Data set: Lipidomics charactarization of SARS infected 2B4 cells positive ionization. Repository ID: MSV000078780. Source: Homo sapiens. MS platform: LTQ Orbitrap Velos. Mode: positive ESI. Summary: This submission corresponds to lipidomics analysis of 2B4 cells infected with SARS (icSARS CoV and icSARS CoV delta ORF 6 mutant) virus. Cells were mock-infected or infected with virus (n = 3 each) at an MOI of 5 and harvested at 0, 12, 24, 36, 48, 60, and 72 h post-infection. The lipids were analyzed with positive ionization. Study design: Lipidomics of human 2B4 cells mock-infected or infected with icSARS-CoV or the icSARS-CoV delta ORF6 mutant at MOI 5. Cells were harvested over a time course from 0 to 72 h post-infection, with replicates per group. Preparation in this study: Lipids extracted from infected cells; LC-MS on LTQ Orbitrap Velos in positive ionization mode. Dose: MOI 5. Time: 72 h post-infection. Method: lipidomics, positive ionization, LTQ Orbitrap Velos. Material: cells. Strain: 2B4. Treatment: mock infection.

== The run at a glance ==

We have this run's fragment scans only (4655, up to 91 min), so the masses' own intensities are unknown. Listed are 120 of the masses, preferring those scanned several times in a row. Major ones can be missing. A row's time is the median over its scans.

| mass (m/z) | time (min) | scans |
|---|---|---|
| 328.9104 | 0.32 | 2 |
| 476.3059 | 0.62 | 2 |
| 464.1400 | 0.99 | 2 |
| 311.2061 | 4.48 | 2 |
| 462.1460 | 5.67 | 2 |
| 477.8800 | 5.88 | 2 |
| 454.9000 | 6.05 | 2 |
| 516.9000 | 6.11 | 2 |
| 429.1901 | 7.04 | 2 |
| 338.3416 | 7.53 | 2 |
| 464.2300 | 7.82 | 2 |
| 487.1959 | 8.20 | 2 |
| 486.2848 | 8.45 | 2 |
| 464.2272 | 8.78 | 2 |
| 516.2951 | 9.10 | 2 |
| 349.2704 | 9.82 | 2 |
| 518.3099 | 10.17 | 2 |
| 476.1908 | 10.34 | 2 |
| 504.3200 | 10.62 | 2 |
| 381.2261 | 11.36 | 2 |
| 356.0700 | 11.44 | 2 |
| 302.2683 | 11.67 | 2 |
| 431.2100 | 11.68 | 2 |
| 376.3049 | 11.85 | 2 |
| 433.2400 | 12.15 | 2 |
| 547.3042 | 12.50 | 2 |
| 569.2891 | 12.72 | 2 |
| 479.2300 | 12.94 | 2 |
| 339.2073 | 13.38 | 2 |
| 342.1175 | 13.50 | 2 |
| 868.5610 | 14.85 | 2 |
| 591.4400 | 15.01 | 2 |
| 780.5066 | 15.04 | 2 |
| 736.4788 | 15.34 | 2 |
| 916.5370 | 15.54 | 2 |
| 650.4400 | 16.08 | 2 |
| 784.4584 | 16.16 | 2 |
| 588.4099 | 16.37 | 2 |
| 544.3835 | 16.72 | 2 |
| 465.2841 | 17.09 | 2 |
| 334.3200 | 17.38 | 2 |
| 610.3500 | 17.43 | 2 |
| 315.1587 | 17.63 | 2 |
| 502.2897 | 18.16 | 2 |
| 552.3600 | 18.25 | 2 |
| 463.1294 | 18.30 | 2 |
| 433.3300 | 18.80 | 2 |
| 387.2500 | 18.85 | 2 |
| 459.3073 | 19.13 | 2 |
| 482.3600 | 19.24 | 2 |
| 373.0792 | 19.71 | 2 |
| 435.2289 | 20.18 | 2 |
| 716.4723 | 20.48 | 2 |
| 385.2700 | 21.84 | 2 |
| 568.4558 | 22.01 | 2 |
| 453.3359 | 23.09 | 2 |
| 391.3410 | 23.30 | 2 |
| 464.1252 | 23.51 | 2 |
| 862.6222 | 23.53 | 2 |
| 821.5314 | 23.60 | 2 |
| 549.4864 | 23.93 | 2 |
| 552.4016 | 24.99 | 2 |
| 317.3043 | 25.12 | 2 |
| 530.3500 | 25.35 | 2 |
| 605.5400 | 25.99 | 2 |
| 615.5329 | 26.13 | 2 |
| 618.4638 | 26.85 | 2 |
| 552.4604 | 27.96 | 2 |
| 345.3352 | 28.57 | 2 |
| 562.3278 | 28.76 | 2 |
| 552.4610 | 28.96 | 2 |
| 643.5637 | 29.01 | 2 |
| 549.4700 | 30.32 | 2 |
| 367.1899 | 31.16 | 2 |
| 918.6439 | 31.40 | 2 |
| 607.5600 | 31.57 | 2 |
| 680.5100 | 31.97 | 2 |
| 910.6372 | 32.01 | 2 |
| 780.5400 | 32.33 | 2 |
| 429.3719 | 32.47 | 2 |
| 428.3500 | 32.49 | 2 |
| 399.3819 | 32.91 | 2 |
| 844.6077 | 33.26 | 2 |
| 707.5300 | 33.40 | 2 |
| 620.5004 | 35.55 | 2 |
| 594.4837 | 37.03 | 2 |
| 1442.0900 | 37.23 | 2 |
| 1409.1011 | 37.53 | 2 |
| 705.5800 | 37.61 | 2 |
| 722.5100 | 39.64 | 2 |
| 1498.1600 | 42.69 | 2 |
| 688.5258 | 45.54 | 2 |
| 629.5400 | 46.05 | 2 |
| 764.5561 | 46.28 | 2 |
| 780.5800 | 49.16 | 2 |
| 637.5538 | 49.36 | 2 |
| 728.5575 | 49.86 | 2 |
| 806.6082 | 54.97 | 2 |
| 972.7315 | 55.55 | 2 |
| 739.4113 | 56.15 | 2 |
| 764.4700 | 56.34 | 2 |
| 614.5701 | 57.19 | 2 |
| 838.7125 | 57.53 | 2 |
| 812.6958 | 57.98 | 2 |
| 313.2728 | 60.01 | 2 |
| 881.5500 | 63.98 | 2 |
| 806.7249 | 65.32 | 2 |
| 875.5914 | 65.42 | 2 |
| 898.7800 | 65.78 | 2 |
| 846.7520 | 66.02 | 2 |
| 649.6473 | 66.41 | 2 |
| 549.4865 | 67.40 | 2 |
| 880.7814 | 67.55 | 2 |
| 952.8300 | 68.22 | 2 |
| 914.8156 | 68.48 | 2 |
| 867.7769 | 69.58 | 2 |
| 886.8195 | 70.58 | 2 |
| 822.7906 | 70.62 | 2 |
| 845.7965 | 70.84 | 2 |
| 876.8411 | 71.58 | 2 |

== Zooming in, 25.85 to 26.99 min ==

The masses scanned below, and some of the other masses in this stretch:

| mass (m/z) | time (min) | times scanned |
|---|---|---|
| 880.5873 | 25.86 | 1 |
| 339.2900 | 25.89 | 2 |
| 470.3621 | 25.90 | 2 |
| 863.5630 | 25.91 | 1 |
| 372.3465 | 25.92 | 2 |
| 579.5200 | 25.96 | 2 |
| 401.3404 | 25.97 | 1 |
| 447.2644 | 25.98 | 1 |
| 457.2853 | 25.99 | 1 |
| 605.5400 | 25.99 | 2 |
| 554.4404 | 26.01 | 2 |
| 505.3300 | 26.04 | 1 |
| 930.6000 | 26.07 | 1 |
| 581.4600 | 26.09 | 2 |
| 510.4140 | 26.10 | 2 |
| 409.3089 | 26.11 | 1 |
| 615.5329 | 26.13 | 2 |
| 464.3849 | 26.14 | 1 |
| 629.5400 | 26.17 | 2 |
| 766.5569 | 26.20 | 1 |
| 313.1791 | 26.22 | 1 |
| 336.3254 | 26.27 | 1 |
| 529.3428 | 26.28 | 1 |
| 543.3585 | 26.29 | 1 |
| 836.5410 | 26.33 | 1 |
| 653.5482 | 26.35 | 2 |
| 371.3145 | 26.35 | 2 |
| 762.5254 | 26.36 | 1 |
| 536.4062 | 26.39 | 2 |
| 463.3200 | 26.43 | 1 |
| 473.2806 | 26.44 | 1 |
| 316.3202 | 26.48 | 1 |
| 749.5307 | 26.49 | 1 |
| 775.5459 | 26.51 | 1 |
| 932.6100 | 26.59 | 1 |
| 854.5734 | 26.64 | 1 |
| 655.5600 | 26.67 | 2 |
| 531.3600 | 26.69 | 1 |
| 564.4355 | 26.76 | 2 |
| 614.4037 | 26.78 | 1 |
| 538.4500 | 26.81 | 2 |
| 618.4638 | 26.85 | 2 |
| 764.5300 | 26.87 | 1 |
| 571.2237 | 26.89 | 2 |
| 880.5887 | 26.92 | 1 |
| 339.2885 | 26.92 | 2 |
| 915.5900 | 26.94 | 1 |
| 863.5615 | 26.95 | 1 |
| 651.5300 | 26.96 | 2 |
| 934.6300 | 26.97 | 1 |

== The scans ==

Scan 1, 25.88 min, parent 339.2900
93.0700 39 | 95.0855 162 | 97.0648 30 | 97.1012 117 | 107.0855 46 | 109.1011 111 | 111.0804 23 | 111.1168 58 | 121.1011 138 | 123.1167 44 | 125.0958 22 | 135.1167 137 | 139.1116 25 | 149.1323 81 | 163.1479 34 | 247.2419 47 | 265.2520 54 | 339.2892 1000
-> Ion C21H39O3+, likely [M+H-H2O]+ of C21H40O4; structure open. (p = 0.84).
Assigned peaks: m/z 93.0700 C7H9+; m/z 95.0855 C7H11+; m/z 97.0648 C6H9O+; m/z 97.1012 C7H13+; m/z 107.0855 C8H11+; m/z 109.1011 C8H13+; m/z 111.0804 C7H11O+; m/z 111.1168 C8H15+; m/z 121.1011 C9H13+; m/z 123.1167 C9H15+; m/z 125.0958 C8H13O+; m/z 135.1167 C10H15+; m/z 139.1116 C9H15O+; m/z 149.1323 C11H17+; m/z 163.1479 C12H19+; m/z 247.2419 C18H31+; m/z 265.2520 C18H33O+; m/z 339.2892 C21H39O3+ (precursor)

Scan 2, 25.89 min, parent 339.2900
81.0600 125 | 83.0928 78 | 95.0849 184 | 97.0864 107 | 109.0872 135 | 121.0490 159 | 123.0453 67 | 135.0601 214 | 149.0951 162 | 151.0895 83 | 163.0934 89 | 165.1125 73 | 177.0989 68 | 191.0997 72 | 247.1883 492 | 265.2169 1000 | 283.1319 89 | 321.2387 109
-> Tentatively the lipid MG 18:1 (C21H40O4, [M+H-H2O]+). A better scan would help confirm this. (p = 0.58).
Assigned peaks: m/z 95.0849 C7H11+; m/z 149.0951 C10H13O+; m/z 265.2169 C17H29O2+

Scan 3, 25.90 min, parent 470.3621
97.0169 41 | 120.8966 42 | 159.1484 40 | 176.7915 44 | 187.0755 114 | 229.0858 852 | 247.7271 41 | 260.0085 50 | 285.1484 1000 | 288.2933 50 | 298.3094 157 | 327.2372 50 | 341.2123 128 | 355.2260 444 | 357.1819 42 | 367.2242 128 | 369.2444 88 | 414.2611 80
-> Ion C30H48NO3+, likely [M+NH4]+ of C30H44O3; structure open. A better scan would help confirm this. (p = 0.85).
Assigned peaks: m/z 187.0755 C12H11O2+; m/z 229.0858 C14H13O3+; m/z 285.1484 C18H21O3+; m/z 298.3094 C19H40NO+; m/z 341.2123 C22H29O3+; m/z 355.2260 C23H31O3+

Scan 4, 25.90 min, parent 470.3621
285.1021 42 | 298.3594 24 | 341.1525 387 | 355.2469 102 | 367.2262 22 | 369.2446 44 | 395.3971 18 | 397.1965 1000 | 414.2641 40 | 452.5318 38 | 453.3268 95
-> Composition C30H48NO3+; not identified further. A better scan would help confirm this. Much of the strong signal is not assigned to this ion.

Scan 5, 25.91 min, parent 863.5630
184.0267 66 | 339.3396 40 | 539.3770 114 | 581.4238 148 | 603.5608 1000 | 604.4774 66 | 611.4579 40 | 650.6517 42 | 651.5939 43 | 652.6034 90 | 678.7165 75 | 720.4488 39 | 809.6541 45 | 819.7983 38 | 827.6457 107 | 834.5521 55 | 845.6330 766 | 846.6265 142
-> Tentative composition C45H84O13P+. A better scan would help confirm this. (p = 0.73).
Assigned peaks: m/z 539.3770 C27H55O10+; m/z 581.4238 C30H61O10+; m/z 651.5939 C41H79O5+

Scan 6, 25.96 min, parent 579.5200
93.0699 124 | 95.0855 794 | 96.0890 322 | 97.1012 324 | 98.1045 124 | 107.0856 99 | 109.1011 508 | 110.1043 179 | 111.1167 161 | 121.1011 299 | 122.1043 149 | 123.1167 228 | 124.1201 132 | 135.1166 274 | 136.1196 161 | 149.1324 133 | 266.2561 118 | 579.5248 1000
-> Fragments with one fitting formula: 149.1324 C11H17+, 135.1166 C10H15+, 123.1167 C9H15+, 121.1011 C9H13+, 111.1167 C8H15+, 109.1011 C8H13+, 107.0856 C8H11+, 97.1012 C7H13+, 95.0855 C7H11+, 93.0699 C7H9+.

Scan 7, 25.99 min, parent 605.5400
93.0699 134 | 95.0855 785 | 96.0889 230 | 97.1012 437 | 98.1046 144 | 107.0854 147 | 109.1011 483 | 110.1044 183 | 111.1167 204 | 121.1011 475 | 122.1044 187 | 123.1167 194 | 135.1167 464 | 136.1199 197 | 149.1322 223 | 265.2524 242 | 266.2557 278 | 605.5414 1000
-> Tentative composition C39H71O4+.

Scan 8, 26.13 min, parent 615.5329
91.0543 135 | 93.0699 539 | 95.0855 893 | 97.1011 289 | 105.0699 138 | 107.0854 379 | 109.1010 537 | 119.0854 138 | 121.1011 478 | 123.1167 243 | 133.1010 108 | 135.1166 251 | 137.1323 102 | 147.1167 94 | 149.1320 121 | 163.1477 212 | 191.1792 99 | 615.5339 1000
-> Tentative composition C40H71O4+. (p = 0.87).
Assigned peaks: m/z 91.0543 C7H7+; m/z 93.0699 C7H9+; m/z 95.0855 C7H11+; m/z 97.1011 C7H13+; m/z 105.0699 C8H9+; m/z 107.0854 C8H11+; m/z 109.1010 C8H13+; m/z 119.0854 C9H11+; m/z 121.1011 C9H13+; m/z 123.1167 C9H15+; m/z 133.1010 C10H13+; m/z 135.1166 C10H15+; m/z 137.1323 C10H17+; m/z 147.1167 C11H15+; m/z 149.1320 C11H17+; m/z 163.1477 C12H19+; m/z 191.1792 C14H23+; m/z 615.5339 C40H71O4+ (precursor)

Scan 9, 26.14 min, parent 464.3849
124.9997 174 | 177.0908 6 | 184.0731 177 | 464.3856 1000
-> Tentative composition C25H55NO4P+. (p = 0.89).
Possible structures (probability): 0.22 CC(C)CCCC(C)CCCC(C)CCCC(C)CCOP(=O)([O-])OCC[N+](C)(C)C as [M+H]+; 0.09 6-[hexadecoxy(hydroxy)phosphoryl]oxyhexyl-trimethylazanium, CCCCCCCCCCCCCCCCOP(=O)([O-])OCCCCCC[N+](C)(C)C as [M+H]+; 0.06 CCCCCCCCCCC(CCCCCCCC)COP(=O)(O)OCC[N+](C)(C)C as [M]+; 0.03 CCCCCCCCCCCOP(=O)([O-])OCC[N+](C)(C)CCCCCCCCCC as [M+H]+; 0.03 2-[hydroxy(icosoxy)phosphoryl]oxyethyl-trimethylazanium, CCCCCCCCCCCCCCCCCCCCOP(=O)(O)OCC[N+](C)(C)C as [M]+; 0.57 other
Assigned peaks: m/z 124.9997 C2H6O4P+; m/z 184.0731 C5H15NO4P+; m/z 464.3856 C25H55NO4P+ (precursor)

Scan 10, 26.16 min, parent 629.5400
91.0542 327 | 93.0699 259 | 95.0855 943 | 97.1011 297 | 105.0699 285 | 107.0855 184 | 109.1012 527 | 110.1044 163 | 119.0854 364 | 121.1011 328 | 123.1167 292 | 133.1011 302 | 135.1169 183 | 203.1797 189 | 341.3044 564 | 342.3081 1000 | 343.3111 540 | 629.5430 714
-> Fragments with one fitting formula: 135.1169 C10H15+, 133.1011 C10H13+, 123.1167 C9H15+, 121.1011 C9H13+, 119.0854 C9H11+, 109.1012 C8H13+, 107.0855 C8H11+, 105.0699 C8H9+, 97.1011 C7H13+, 95.0855 C7H11+, 93.0699 C7H9+, 91.0542 C7H7+. Commonly read as 91.0542 (benzyl or tropylium), though other structures fit.

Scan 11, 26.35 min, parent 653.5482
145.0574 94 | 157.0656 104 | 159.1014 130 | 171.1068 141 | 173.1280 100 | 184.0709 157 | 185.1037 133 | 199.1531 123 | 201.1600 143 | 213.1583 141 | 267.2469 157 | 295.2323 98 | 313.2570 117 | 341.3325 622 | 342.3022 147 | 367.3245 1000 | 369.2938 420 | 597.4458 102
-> Composition C43H73O4+; not identified further. A better scan would help confirm this. Much of the strong signal is not assigned to this ion.

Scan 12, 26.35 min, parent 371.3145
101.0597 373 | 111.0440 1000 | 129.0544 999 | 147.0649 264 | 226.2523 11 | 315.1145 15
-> Likely Di(2-ethylhexyl) adipate, CCCCC(CC)COC(=O)CCCCC(=O)OCC(CC)CCCC (C22H42O4, [M+H]+). (p = 0.76). Likely class: Fatty Acyls.
Possible structures for C22H42O4 [M+H]+ (probability): 0.76 Di(2-ethylhexyl) adipate, CCCCC(CC)COC(=O)CCCCC(=O)OCC(CC)CCCC; 0.07 Dioctyl adipate, CCCCCCCCOC(=O)CCCCC(=O)OCCCCCCCC; 0.17 other
Assigned peaks: m/z 101.0597 C5H9O2+; m/z 111.0440 C6H7O2+; m/z 129.0544 C6H9O3+; m/z 147.0649 C6H11O4+

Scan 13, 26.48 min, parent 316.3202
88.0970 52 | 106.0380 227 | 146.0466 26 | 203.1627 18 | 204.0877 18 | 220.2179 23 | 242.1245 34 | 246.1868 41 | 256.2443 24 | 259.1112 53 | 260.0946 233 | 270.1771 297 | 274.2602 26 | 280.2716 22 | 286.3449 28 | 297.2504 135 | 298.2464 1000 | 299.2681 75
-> Tentative composition C19H42NO2+. Much of the strong signal is not assigned to this ion.

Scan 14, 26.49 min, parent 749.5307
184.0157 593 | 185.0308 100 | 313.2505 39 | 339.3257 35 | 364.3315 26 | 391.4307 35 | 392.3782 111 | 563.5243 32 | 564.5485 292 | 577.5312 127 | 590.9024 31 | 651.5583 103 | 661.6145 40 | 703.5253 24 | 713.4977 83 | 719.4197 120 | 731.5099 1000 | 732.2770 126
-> Tentative composition C40H78O10P+. Another ion of the same compound would help confirm this.

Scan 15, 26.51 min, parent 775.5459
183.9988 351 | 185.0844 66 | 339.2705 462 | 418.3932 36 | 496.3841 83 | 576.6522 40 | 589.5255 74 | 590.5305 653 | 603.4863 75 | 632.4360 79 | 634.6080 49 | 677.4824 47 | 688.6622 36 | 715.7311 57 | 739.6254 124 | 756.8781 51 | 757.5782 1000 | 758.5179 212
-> Tentative composition C42H80O10P+. Another ion of the same compound would help confirm this.

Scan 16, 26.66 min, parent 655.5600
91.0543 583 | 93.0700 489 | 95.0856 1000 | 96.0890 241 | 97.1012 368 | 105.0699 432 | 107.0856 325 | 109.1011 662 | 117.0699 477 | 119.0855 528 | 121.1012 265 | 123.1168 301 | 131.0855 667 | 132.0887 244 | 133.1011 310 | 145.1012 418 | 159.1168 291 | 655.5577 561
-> Fragments with one fitting formula: 159.1168 C12H15+, 145.1012 C11H13+, 133.1011 C10H13+, 131.0855 C10H11+, 123.1168 C9H15+, 121.1012 C9H13+, 119.0855 C9H11+, 117.0699 C9H9+, 109.1011 C8H13+, 107.0856 C8H11+, 105.0699 C8H9+, 97.1012 C7H13+, 95.0856 C7H11+, 93.0700 C7H9+, 91.0543 C7H7+. Commonly read as 91.0543 (benzyl or tropylium), though other structures fit. Tentative formulas, best first: C38H75N2O6+, score 0.38.

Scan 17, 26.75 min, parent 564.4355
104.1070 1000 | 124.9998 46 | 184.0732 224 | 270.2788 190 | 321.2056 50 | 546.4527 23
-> Ion C30H63NO6P+, likely [M+H]+ of C30H62NO6P; structure open. (p = 0.91).
Assigned peaks: m/z 104.1070 C5H14NO+; m/z 124.9998 C2H6O4P+; m/z 184.0732 C5H15NO4P+; m/z 270.2788 C17H36NO+

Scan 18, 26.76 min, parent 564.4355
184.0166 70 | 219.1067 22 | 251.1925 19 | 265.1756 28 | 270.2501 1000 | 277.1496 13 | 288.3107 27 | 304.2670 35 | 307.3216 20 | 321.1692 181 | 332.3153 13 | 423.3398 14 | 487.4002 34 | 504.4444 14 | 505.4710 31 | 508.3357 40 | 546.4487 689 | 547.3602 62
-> Composition C30H63NO6P+; not identified further. A better scan would help confirm this. Much of the strong signal is not assigned to this ion.

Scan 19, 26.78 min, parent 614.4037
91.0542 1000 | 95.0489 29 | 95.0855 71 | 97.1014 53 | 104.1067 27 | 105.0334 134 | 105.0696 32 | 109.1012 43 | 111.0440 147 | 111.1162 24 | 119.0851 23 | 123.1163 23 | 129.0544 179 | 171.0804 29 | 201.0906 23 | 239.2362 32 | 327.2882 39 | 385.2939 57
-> Ion C36H56NO7+, likely [M+NH4]+ of C36H52O7; structure open. (p = 0.85).
Assigned peaks: m/z 91.0542 C7H7+; m/z 95.0855 C7H11+; m/z 97.1014 C7H13+; m/z 105.0334 C7H5O+; m/z 109.1012 C8H13+; m/z 111.0440 C6H7O2+; m/z 129.0544 C6H9O3+; m/z 385.2939 C22H41O5+

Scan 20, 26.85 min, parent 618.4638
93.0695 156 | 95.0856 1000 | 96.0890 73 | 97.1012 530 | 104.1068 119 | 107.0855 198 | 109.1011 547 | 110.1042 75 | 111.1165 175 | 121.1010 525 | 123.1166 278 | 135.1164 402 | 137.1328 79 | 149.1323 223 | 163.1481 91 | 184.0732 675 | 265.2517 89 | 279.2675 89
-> Fragments with one fitting formula: 163.1481 C12H19+, 149.1323 C11H17+, 137.1328 C10H17+, 135.1164 C10H15+, 123.1166 C9H15+, 121.1010 C9H13+, 111.1165 C8H15+, 109.1011 C8H13+, 107.0855 C8H11+, 104.1068 C5H14NO+, 97.1012 C7H13+, 95.0856 C7H11+, 93.0695 C7H9+. Tentative formulas, best first: C37H65NO4P+, score 0.13.

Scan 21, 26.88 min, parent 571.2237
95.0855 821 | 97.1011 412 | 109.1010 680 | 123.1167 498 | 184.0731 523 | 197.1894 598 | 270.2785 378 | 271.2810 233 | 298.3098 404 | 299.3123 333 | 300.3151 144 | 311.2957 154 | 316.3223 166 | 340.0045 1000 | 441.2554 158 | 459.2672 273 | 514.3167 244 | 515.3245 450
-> Fragments with one fitting formula: 123.1167 C9H15+, 109.1010 C8H13+, 97.1011 C7H13+, 95.0855 C7H11+.

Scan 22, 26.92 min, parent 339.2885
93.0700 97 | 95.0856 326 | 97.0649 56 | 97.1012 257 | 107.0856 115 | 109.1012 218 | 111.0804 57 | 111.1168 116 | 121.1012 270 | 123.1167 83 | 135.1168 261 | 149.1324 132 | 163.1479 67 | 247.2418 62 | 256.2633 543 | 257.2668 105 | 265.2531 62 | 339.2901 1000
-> Composition C21H39O3+; not identified further. (p = 1.00).
Assigned peaks: m/z 93.0700 C7H9+; m/z 95.0856 C7H11+; m/z 97.0649 C6H9O+; m/z 97.1012 C7H13+; m/z 107.0856 C8H11+; m/z 109.1012 C8H13+; m/z 111.0804 C7H11O+; m/z 111.1168 C8H15+; m/z 121.1012 C9H13+; m/z 123.1167 C9H15+; m/z 135.1168 C10H15+; m/z 149.1324 C11H17+; m/z 163.1479 C12H19+; m/z 247.2418 C18H31+; m/z 265.2531 C18H33O+; m/z 339.2901 C21H39O3+ (precursor)

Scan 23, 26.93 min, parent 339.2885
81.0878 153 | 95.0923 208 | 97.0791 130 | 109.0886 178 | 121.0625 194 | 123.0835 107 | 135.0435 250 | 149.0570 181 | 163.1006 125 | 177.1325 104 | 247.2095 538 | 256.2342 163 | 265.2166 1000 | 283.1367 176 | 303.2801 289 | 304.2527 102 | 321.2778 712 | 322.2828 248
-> Tentative composition C21H39O3+. Much of the strong signal is not assigned to this ion.

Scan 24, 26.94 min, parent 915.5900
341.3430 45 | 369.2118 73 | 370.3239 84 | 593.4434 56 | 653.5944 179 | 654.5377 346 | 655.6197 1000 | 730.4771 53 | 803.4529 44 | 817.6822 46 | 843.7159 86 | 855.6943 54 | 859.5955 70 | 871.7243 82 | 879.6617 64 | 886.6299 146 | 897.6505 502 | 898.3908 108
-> Tentatively the lipid PI 40:4 (C49H87O13P, [M+H]+). A better scan would help confirm this. (p = 0.69).
Assigned peaks: m/z 341.3430 C22H45O2+; m/z 369.2118 C16H33O9+; m/z 593.4434 C35H61O7+

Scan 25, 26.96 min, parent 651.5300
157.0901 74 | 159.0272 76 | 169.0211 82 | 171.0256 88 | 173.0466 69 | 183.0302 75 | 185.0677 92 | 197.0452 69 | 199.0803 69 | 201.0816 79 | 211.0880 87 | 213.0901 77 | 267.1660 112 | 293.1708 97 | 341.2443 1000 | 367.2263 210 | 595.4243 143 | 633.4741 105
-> Composition C43H71O4+; not identified further. A better scan would help confirm this.

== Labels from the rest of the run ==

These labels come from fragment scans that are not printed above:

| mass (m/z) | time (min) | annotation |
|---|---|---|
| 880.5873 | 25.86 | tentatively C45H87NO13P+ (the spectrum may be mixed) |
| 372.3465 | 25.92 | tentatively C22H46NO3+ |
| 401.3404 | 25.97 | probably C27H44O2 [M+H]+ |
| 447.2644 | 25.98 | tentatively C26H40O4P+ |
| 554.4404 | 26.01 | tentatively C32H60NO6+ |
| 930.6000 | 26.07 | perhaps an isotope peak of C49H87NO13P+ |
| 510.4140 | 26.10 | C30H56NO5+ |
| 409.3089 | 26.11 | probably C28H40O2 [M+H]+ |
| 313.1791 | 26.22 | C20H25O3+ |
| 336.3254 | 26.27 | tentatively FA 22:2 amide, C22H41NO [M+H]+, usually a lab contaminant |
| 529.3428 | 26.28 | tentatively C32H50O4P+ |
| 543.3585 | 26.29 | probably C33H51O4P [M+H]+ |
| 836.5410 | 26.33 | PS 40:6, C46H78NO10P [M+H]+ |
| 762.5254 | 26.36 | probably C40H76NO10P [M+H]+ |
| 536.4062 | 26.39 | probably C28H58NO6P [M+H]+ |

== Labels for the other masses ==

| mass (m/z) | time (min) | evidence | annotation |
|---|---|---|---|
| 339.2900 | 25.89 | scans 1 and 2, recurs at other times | tentatively MG 18:1, C21H40O4 [M+H-H2O]+ (perhaps background, or a peak's tail) |
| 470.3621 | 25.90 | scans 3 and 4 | probably C30H44O3 [M+NH4]+ |
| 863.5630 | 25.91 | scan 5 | tentatively C45H84O13P+ |
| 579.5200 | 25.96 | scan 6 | not assigned |
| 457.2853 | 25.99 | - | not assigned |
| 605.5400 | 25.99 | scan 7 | perhaps an isotope peak of C39H71O4+ |
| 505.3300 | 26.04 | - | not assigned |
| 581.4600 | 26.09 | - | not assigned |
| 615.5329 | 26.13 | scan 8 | tentatively C40H71O4+ |
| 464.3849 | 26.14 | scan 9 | tentatively C25H55NO4P+ |
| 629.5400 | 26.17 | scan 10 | not assigned |
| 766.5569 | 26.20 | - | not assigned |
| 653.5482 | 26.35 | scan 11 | probably C43H73O4+ (the spectrum may be mixed) |
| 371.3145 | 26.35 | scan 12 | likely Di(2-ethylhexyl) adipate, C22H42O4 [M+H]+, usually a lab contaminant |
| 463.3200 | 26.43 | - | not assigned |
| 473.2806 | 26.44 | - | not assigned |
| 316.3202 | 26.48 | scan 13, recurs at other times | tentatively C19H42NO2+ (the spectrum may be mixed) (perhaps background, or a peak's tail) |
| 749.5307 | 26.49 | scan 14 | tentatively C40H78O10P+ |
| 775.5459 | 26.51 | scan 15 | tentatively C42H80O10P+ |
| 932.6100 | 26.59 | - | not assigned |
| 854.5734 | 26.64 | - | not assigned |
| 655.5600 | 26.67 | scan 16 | not assigned |
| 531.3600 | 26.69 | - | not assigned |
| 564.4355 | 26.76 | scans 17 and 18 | probably C30H62NO6P [M+H]+ |
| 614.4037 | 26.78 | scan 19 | probably C36H52O7 [M+NH4]+ |
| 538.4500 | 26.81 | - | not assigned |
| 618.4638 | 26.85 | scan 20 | not assigned |
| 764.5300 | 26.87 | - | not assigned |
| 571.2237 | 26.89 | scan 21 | not assigned |
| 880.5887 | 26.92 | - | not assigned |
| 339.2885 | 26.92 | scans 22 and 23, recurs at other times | C21H39O3+ (perhaps background, or a peak's tail) |
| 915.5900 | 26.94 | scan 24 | tentatively PI 40:4, C49H87O13P [M+H]+ |
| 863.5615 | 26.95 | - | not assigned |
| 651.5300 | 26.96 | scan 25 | probably C43H71O4+ |
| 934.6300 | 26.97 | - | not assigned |